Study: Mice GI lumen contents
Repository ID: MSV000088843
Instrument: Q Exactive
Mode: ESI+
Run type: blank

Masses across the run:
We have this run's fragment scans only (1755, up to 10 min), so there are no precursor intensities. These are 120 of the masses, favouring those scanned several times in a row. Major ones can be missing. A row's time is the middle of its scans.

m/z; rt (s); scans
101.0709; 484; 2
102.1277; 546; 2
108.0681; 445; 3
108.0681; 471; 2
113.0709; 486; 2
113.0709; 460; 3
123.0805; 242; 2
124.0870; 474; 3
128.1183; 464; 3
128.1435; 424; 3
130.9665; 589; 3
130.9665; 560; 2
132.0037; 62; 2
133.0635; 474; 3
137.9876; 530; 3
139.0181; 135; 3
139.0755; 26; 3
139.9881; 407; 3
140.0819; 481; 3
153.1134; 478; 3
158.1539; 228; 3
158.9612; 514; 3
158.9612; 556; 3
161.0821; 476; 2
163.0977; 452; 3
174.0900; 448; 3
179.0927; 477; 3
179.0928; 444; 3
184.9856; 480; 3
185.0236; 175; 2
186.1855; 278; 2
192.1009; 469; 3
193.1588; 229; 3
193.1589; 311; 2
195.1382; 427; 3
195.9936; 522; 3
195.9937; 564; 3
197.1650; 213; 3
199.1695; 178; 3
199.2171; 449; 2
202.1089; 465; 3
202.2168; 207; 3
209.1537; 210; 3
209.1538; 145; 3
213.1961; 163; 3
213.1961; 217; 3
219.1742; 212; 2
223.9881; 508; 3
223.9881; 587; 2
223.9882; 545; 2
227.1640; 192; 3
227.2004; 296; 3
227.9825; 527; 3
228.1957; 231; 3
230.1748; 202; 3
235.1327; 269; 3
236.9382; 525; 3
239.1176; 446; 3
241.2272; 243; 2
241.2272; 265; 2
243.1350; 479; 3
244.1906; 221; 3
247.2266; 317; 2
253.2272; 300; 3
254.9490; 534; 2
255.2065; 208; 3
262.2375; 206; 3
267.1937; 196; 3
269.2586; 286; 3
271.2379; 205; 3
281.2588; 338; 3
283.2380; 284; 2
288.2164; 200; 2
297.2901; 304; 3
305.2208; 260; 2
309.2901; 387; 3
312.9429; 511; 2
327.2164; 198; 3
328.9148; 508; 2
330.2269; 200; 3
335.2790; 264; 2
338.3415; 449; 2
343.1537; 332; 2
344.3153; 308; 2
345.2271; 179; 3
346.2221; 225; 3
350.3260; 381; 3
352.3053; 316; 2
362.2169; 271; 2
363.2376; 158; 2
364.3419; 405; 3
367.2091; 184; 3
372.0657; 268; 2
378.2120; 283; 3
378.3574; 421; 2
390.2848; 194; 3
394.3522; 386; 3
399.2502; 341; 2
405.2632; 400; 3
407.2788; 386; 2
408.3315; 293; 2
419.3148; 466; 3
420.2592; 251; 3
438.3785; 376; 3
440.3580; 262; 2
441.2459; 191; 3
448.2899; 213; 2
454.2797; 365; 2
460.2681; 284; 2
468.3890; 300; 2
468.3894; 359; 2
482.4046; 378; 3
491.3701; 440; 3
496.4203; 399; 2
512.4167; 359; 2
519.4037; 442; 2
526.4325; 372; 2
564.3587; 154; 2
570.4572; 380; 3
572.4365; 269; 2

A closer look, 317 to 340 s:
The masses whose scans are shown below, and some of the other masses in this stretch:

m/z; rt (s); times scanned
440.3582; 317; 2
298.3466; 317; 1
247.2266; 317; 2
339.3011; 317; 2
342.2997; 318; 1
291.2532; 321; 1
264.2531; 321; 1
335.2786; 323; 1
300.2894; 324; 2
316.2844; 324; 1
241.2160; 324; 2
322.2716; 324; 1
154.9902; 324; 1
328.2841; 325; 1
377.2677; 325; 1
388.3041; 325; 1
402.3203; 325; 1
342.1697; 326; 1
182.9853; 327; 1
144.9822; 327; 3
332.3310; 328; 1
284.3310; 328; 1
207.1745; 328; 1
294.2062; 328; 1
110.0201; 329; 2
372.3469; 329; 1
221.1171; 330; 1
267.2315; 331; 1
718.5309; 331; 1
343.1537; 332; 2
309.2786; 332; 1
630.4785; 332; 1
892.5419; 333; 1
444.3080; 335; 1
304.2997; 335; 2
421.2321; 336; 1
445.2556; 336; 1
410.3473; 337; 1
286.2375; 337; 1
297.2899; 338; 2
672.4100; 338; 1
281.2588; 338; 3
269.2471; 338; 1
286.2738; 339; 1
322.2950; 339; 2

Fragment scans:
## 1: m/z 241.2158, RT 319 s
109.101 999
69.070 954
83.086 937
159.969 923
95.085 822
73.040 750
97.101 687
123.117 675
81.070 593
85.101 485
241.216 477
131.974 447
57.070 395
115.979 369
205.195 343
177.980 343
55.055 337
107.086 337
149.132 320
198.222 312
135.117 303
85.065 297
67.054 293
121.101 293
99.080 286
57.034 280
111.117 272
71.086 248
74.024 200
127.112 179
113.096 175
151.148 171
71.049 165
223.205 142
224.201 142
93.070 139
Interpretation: Ion formula C15H29O2+; adduct and structure open. (p = 0.99).
Peak assignments:
- 241.216 C15H29O2+ (precursor)
- 223.205 C15H27O+ (loss of H2O)
- 205.195 C15H25+ (loss of 2 H2O)
- 151.148 C11H19+ (loss of C4H10O2)
- 127.112 C8H15O+ (loss of C7H14O)
- 113.096 C7H13O+ (loss of C8H16O)
- 111.117 C8H15+ (loss of C7H14O2)
- 109.101 C8H13+ (loss of C7H16O2)
- 107.086 C8H11+
- 99.080 C6H11O+ (loss of C9H18O)
- 97.101 C7H13+ (loss of C8H16O2)
- 95.085 C7H11+ (loss of C8H18O2)
- 93.070 C7H9+
- 85.101 C6H13+ (loss of C9H16O2)
- 85.065 C5H9O+ (loss of C10H20O)
- 83.086 C6H11+ (loss of C9H18O2)
- 81.070 C6H9+ (loss of C9H20O2)
- 71.086 C5H11+ (loss of C10H18O2)
- 71.049 C4H7O+ (loss of C11H22O)
- 69.070 C5H9+ (loss of C10H20O2)
- 67.054 C5H7+ (loss of C10H22O2)
- 57.070 C4H9+ (loss of C11H20O2)
- 57.034 C3H5O+ (loss of C12H24O)
- 55.055 C4H7+ (loss of C11H22O2)

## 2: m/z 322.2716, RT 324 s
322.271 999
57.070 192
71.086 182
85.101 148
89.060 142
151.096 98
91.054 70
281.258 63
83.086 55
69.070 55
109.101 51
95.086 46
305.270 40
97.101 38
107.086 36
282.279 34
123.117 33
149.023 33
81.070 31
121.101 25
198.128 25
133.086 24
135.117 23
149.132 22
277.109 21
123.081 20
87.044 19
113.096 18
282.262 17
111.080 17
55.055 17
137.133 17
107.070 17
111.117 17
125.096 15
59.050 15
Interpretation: Ion formula C18H37NNaO2+; adduct and structure open. Another ion of the same compound would help confirm this. (p = 0.90).
Peak assignments:
- 322.271 C18H37NNaO2+ (precursor)
- 282.279 C18H36NO+ (loss of HNaO)
- 149.132 C11H17+
- 137.133 C10H17+
- 135.117 C10H15+
- 125.096 C8H13O+
- 123.081 C8H11O+
- 113.096 C7H13O+
- 111.117 C8H15+
- 111.080 C7H11O+
- 109.101 C8H13+
- 107.086 C8H11+
- 97.101 C7H13+
- 95.086 C7H11+
- 91.054 C7H7+
- 87.044 C4H7O2+
- 85.101 C6H13+
- 83.086 C6H11+
- 81.070 C6H9+
- 71.086 C5H11+
- 69.070 C5H9+
- 59.050 C3H7O+
- 57.070 C4H9+
- 55.055 C4H7+

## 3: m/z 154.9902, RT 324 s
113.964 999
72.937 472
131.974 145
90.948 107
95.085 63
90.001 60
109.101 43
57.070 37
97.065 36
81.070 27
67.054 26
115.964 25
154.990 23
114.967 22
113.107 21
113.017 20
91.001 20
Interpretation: Reads as inorganic or metal-containing ion. (p = 0.80)

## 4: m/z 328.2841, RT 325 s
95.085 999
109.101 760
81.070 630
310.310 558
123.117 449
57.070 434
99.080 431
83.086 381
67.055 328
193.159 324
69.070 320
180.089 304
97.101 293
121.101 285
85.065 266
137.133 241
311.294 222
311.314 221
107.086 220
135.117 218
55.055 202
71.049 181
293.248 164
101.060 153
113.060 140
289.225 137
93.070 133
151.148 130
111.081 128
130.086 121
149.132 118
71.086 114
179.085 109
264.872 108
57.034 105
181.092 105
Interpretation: Ion formula C19H38NO3+; adduct and structure open. (p = 1.00).
Peak assignments:
- 293.248 C19H33O2+ (loss of H2O + NH3)
- 151.148 C11H19+ (loss of C8H19NO3)
- 149.132 C11H17+
- 137.133 C10H17+ (loss of C9H21NO3)
- 135.117 C10H15+
- 113.060 C6H9O2+
- 111.081 C7H11O+
- 109.101 C8H13+
- 107.086 C8H11+
- 101.060 C5H9O2+
- 99.080 C6H11O+
- 97.101 C7H13+
- 95.085 C7H11+
- 93.070 C7H9+
- 85.065 C5H9O+
- 83.086 C6H11+
- 81.070 C6H9+
- 71.086 C5H11+
- 71.049 C4H7O+
- 69.070 C5H9+
- 67.055 C5H7+
- 57.070 C4H9+
- 57.034 C3H5O+
- 55.055 C4H7+

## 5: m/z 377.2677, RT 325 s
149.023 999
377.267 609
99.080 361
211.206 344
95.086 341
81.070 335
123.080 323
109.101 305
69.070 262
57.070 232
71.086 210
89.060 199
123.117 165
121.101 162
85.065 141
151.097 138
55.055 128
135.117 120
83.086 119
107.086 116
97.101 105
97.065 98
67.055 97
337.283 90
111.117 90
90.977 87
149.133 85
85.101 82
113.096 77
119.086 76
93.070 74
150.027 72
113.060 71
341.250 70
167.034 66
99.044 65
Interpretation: Ion formula probably C23H37O4+. (p = 0.84).
Peak assignments:
- 377.267 C23H37O4+ (precursor)
- 211.206 C14H27O+ (loss of C9H10O3)
- 167.034 C8H7O4+
- 151.097 C6H15O4+
- 149.133 C11H17+
- 149.023 C8H5O3+
- 135.117 C10H15+
- 123.080 C8H11O+
- 119.086 C9H11+
- 113.096 C7H13O+
- 113.060 C6H9O2+
- 111.117 C8H15+
- 109.101 C8H13+
- 107.086 C8H11+
- 99.080 C6H11O+
- 99.044 C5H7O2+
- 97.101 C7H13+
- 97.065 C6H9O+
- 95.086 C7H11+
- 93.070 C7H9+
- 85.101 C6H13+
- 85.065 C5H9O+
- 83.086 C6H11+
- 81.070 C6H9+
- 71.086 C5H11+
- 69.070 C5H9+
- 67.055 C5H7+
- 57.070 C4H9+
- 55.055 C4H7+

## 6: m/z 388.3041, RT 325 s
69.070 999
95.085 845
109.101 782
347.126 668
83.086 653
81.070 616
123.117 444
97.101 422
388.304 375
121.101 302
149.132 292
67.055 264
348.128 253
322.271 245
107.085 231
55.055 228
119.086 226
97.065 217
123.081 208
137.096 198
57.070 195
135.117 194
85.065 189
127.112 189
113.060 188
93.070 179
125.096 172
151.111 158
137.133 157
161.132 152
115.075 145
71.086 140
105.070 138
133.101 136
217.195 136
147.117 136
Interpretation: C21H42NO5+; most likely C21H38O5 as [M+NH4]+. No structure assigned. (p = 0.93).
Peak assignments:
- 388.304 C21H42NO5+ (precursor)
- 161.132 C12H17+
- 151.111 C10H15O+
- 149.132 C11H17+
- 147.117 C11H15+
- 137.133 C10H17+
- 137.096 C9H13O+
- 135.117 C10H15+
- 133.101 C10H13+
- 127.112 C8H15O+
- 125.096 C8H13O+
- 123.081 C8H11O+
- 119.086 C9H11+
- 115.075 C6H11O2+
- 113.060 C6H9O2+
- 109.101 C8H13+
- 107.085 C8H11+
- 105.070 C8H9+
- 97.101 C7H13+
- 97.065 C6H9O+
- 95.085 C7H11+
- 93.070 C7H9+
- 85.065 C5H9O+
- 83.086 C6H11+
- 81.070 C6H9+
- 71.086 C5H11+
- 69.070 C5H9+
- 67.055 C5H7+
- 57.070 C4H9+
- 55.055 C4H7+

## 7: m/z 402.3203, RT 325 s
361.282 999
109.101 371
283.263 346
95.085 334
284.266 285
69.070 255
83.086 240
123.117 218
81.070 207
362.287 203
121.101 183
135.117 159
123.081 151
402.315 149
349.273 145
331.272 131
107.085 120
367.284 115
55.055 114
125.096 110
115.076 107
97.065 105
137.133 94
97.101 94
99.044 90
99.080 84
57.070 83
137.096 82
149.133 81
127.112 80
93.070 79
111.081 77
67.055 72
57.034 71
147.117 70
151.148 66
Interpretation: Mass differences fit H2O + NH3 to 367.284. Ranked ion formulas (unconfirmed): C22H44NO5+, score 0.59. If C22H44NO5+: fragment formulas: 367.284 C22H39O4+, 349.273 C22H37O3+, 283.263 C18H35O2+, 151.148 C11H19+, 149.133 C11H17+, 147.117 C11H15+, 137.133 C10H17+, 137.096 C9H13O+, 135.117 C10H15+, 127.112 C8H15O+, 125.096 C8H13O+, 123.081 C8H11O+, 115.076 C6H11O2+, 111.081 C7H11O+, 109.101 C8H13+, 107.085 C8H11+, 99.080 C6H11O+, 99.044 C5H7O2+, 97.101 C7H13+, 97.065 C6H9O+, 95.085 C7H11+, 93.070 C7H9+, 83.086 C6H11+, 81.070 C6H9+, 69.070 C5H9+, 67.055 C5H7+, 57.070 C4H9+, 57.034 C3H5O+, 55.055 C4H7+. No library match.

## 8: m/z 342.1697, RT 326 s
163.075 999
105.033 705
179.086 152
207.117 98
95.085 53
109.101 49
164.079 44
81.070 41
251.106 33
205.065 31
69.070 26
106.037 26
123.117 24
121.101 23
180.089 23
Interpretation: Ion formula C20H24NO4+; adduct and structure open. (p = 1.00).
Peak assignments:
- 207.117 C16H15+ (loss of C4H9NO4)
- 179.086 C14H11+ (loss of C6H13NO4)
- 163.075 C10H11O2+ (loss of C10H13NO2)
- 109.101 C8H13+
- 105.033 C7H5O+
- 95.085 C7H11+
- 81.070 C6H9+

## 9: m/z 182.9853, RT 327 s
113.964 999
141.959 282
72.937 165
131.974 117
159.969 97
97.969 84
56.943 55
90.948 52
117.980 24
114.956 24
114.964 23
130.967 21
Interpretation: Reads as inorganic or metal-containing ion. (p = 0.80)

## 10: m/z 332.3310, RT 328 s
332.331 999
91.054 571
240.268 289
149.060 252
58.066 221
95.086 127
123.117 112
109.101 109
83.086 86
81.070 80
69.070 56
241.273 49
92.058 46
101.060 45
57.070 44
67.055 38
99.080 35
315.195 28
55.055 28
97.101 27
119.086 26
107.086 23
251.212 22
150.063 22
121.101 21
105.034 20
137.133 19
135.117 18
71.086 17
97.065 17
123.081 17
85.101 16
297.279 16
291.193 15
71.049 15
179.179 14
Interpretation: Benzyl-dimethyl-tetradecylammonium, CCCCCCCCCCCCCC[N+](C)(C)Cc1ccccc1 or a close isomer (C23H42N, [M]+). (p = 0.91).
Peak assignments:
- 332.331 C23H42N+ (precursor)
- 240.268 C16H34N+ (loss of C7H8)
- 119.086 C9H11+
- 109.101 C8H13+
- 107.086 C8H11+
- 97.101 C7H13+
- 95.086 C7H11+
- 91.054 C7H7+
- 83.086 C6H11+
- 81.070 C6H9+
- 69.070 C5H9+
- 67.055 C5H7+
- 58.066 C3H8N+
- 57.070 C4H9+
- 55.055 C4H7+

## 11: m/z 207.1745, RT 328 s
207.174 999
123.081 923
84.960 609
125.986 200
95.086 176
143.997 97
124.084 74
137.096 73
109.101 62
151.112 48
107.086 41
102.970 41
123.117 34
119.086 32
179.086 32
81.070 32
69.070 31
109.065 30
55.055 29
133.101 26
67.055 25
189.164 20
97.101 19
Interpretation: Ion formula C14H23O+; adduct and structure open. (p = 0.94).
Peak assignments:
- 207.174 C14H23O+ (precursor)
- 151.112 C10H15O+ (loss of C4H8)
- 137.096 C9H13O+ (loss of C5H10)
- 123.081 C8H11O+ (loss of C6H12)
- 109.101 C8H13+ (loss of C6H10O)
- 107.086 C8H11+ (loss of C6H12O)
- 95.086 C7H11+ (loss of C7H12O)

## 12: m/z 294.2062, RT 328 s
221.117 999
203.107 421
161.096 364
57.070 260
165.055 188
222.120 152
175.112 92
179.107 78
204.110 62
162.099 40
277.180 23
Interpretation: Ion formula C17H28NO3+; adduct and structure open. (p = 1.00). Class: Benzene and substituted derivatives.
Peak assignments:
- 221.117 C13H17O3+ (loss of C4H11N)
- 179.107 C11H15O2+ (loss of C6H13NO)
- 175.112 C12H15O+ (loss of C5H13NO2)
- 165.055 C9H9O3+ (loss of C8H19N)
- 161.096 C11H13O+ (loss of C6H15NO2)
- 57.070 C4H9+

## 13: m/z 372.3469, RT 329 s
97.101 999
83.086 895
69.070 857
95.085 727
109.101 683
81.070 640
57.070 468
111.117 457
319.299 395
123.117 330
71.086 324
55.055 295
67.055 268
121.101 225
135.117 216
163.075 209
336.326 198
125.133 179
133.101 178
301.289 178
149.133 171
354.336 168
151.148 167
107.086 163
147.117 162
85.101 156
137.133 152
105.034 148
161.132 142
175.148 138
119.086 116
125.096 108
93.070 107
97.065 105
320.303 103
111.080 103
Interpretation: Ion formula C22H46NO3+; adduct and structure open. (p = 0.99).
Peak assignments:
- 354.336 C22H44NO2+ (loss of H2O)
- 336.326 C22H42NO+ (loss of 2 H2O)
- 319.299 C22H39O+ (loss of 2 H2O + NH3)
- 301.289 C22H37+
- 175.148 C13H19+
- 161.132 C12H17+
- 151.148 C11H19+
- 149.133 C11H17+
- 147.117 C11H15+
- 137.133 C10H17+
- 135.117 C10H15+
- 133.101 C10H13+
- 125.133 C9H17+
- 125.096 C8H13O+
- 119.086 C9H11+
- 111.117 C8H15+
- 111.080 C7H11O+
- 109.101 C8H13+
- 107.086 C8H11+
- 97.101 C7H13+
- 97.065 C6H9O+
- 95.085 C7H11+
- 93.070 C7H9+
- 85.101 C6H13+
- 83.086 C6H11+
- 81.070 C6H9+
- 71.086 C5H11+
- 69.070 C5H9+
- 67.055 C5H7+
- 57.070 C4H9+
- 55.055 C4H7+

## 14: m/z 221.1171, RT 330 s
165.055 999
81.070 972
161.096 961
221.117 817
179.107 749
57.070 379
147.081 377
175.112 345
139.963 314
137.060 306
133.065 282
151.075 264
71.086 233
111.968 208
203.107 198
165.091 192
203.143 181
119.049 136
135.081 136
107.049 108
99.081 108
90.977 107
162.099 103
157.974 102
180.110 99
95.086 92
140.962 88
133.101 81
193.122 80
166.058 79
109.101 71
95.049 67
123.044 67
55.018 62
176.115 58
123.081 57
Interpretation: Ion formula C13H17O3+; adduct and structure open. (p = 0.99).
Peak assignments:
- 221.117 C13H17O3+ (precursor)
- 203.107 C13H15O2+ (loss of H2O)
- 193.122 C12H17O2+ (loss of CO)
- 179.107 C11H15O2+ (loss of C2H2O)
- 175.112 C12H15O+ (loss of CH2O2)
- 165.091 C10H13O2+ (loss of C3H4O)
- 165.055 C9H9O3+ (loss of C4H8)
- 161.096 C11H13O+ (loss of C2H4O2)
- 151.075 C9H11O2+ (loss of C4H6O)
- 147.081 C10H11O+ (loss of C3H6O2)
- 137.060 C8H9O2+ (loss of C5H8O)
- 135.081 C9H11O+ (loss of C4H6O2)
- 133.101 C10H13+ (loss of C3H4O3)
- 133.065 C9H9O+ (loss of C4H8O2)
- 123.081 C8H11O+ (loss of C5H6O2)
- 123.044 C7H7O2+ (loss of C6H10O)
- 119.049 C8H7O+ (loss of C5H10O2)
- 109.101 C8H13+ (loss of C5H4O3)
- 107.049 C7H7O+ (loss of C6H10O2)
- 99.081 C6H11O+ (loss of C7H6O2)
- 95.086 C7H11+ (loss of C6H6O3)
- 95.049 C6H7O+ (loss of C7H10O2)
- 81.070 C6H9+ (loss of C7H8O3)
- 71.086 C5H11+ (loss of C8H6O3)
- 57.070 C4H9+ (loss of C9H8O3)
- 55.018 C3H3O+ (loss of C10H14O2)

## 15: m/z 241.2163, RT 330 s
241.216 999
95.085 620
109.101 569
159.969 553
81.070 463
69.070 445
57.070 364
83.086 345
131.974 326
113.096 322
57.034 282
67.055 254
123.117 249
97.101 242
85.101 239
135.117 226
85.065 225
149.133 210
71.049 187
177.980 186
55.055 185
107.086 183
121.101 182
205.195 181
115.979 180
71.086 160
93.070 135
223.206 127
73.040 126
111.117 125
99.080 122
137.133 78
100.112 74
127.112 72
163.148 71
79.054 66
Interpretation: Mass differences fit H2O to 223.206, 2 H2O to 205.195. Low-mass fragments fit 137.133 C10H17+, 127.112 C8H15O+, 113.096 C7H13O+, 111.117 C8H15+, 109.101 C8H13+, 99.080 C6H11O+, 97.101 C7H13+, 95.085 C7H11+, 85.101 C6H13+, 85.065 C5H9O+, 83.086 C6H11+, 81.070 C6H9+, 71.086 C5H11+, 71.049 C4H7O+, 69.070 C5H9+, 67.055 C5H7+, 57.070 C4H9+, 57.034 C3H5O+, 55.055 C4H7+. No confident formula. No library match.

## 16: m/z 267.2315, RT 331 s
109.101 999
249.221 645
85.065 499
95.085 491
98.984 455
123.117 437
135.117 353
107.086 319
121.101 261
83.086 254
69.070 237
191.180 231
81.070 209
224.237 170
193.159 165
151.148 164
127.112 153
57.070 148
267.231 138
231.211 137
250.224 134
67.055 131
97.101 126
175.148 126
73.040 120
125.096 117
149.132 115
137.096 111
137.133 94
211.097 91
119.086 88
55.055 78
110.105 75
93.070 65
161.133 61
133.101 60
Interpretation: Ion formula C17H31O2+; adduct and structure open. (p = 0.99).
Peak assignments:
- 267.231 C17H31O2+ (precursor)
- 249.221 C17H29O+ (loss of H2O)
- 231.211 C17H27+ (loss of 2 H2O)
- 193.159 C13H21O+ (loss of C4H10O)
- 191.180 C14H23+ (loss of C3H8O2)
- 151.148 C11H19+ (loss of C6H12O2)
- 149.132 C11H17+ (loss of C6H14O2)
- 137.133 C10H17+ (loss of C7H14O2)
- 137.096 C9H13O+ (loss of C8H18O)
- 135.117 C10H15+ (loss of C7H16O2)
- 133.101 C10H13+
- 127.112 C8H15O+ (loss of C9H16O)
- 125.096 C8H13O+ (loss of C9H18O)
- 119.086 C9H11+
- 109.101 C8H13+ (loss of C9H18O2)
- 107.086 C8H11+ (loss of C9H20O2)
- 97.101 C7H13+ (loss of C10H18O2)
- 95.085 C7H11+ (loss of C10H20O2)
- 93.070 C7H9+ (loss of C10H22O2)
- 85.065 C5H9O+ (loss of C12H22O)
- 83.086 C6H11+ (loss of C11H20O2)
- 81.070 C6H9+ (loss of C11H22O2)
- 69.070 C5H9+ (loss of C12H22O2)
- 67.055 C5H7+
- 57.070 C4H9+
- 55.055 C4H7+

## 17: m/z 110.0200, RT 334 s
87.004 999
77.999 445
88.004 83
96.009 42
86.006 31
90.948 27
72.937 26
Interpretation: Reads as inorganic or metal-containing ion. This scan alone may not settle the call. (p = 0.89)

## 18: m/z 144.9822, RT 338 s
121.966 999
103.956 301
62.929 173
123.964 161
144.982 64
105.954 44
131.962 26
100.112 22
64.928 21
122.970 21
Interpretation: Reads as inorganic or metal-containing ion. (p = 0.80)

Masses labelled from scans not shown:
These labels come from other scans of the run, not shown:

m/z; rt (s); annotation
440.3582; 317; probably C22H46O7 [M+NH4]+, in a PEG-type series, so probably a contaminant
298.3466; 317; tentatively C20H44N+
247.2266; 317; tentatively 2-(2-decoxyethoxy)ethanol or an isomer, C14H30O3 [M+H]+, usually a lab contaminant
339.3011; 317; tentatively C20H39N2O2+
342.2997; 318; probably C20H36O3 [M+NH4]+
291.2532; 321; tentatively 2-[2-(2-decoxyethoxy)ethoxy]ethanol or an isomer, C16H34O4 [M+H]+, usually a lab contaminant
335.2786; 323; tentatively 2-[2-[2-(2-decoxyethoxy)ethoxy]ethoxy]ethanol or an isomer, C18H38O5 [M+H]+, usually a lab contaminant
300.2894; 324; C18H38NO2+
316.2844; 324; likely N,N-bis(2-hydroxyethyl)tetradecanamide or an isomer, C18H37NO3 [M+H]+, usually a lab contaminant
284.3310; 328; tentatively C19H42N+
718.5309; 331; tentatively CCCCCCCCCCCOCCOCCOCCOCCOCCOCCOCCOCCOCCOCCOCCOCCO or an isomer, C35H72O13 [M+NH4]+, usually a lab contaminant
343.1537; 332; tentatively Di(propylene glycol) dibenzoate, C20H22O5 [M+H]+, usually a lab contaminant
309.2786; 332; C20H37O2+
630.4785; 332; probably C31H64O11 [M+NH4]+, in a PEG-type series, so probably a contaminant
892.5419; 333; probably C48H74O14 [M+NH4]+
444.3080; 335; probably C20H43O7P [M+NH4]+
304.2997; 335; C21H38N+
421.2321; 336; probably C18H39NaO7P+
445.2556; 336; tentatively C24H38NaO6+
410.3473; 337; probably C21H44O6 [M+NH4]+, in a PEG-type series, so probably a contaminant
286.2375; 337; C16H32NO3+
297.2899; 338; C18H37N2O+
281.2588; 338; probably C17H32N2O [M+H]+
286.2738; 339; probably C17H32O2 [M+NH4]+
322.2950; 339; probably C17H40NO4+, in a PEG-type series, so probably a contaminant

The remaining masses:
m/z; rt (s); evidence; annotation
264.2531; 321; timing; probably [M+NH4]+ of the molecule that gives 247.2266 (tentatively 2-(2-decoxyethoxy)ethanol or an isomer), usually a lab contaminant
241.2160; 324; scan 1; C15H29O2+
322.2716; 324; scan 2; probably C18H37NNaO2+
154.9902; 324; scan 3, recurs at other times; probably an inorganic or metal-containing ion (perhaps background, or a peak's tail)
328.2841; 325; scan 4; C19H38NO3+
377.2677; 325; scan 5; tentatively C23H37O4+
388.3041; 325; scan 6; probably C21H38O5 [M+NH4]+
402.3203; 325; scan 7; unknown
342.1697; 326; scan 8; C20H24NO4+
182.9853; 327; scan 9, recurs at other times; probably an inorganic or metal-containing ion (perhaps background, or a peak's tail)
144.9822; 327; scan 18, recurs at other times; probably an inorganic or metal-containing ion (perhaps background, or a peak's tail)
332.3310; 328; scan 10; Benzyl-dimethyl-tetradecylammonium or an isomer, C23H42N [M]+, usually a lab contaminant
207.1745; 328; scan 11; C14H23O+
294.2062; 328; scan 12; C17H28NO3+
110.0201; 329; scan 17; probably an inorganic or metal-containing ion
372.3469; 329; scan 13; C22H46NO3+
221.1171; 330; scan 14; C13H17O3+
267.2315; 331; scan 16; C17H31O2+
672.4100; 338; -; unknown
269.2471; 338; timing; probably [M+H]+ of the molecule that gives 286.2738 (C17H32O2)

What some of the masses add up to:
- At 317 s, 2 masses probably come from one molecule, tentatively 2-(2-decoxyethoxy)ethanol or an isomer (C14H30O3), usually a lab contaminant: 247.2266 [M+H]+ and 264.2531 [M+NH4]+.
- At 339 s, 2 masses probably come from one molecule, C17H32O2: 286.2738 [M+NH4]+ and 269.2471 [M+H]+.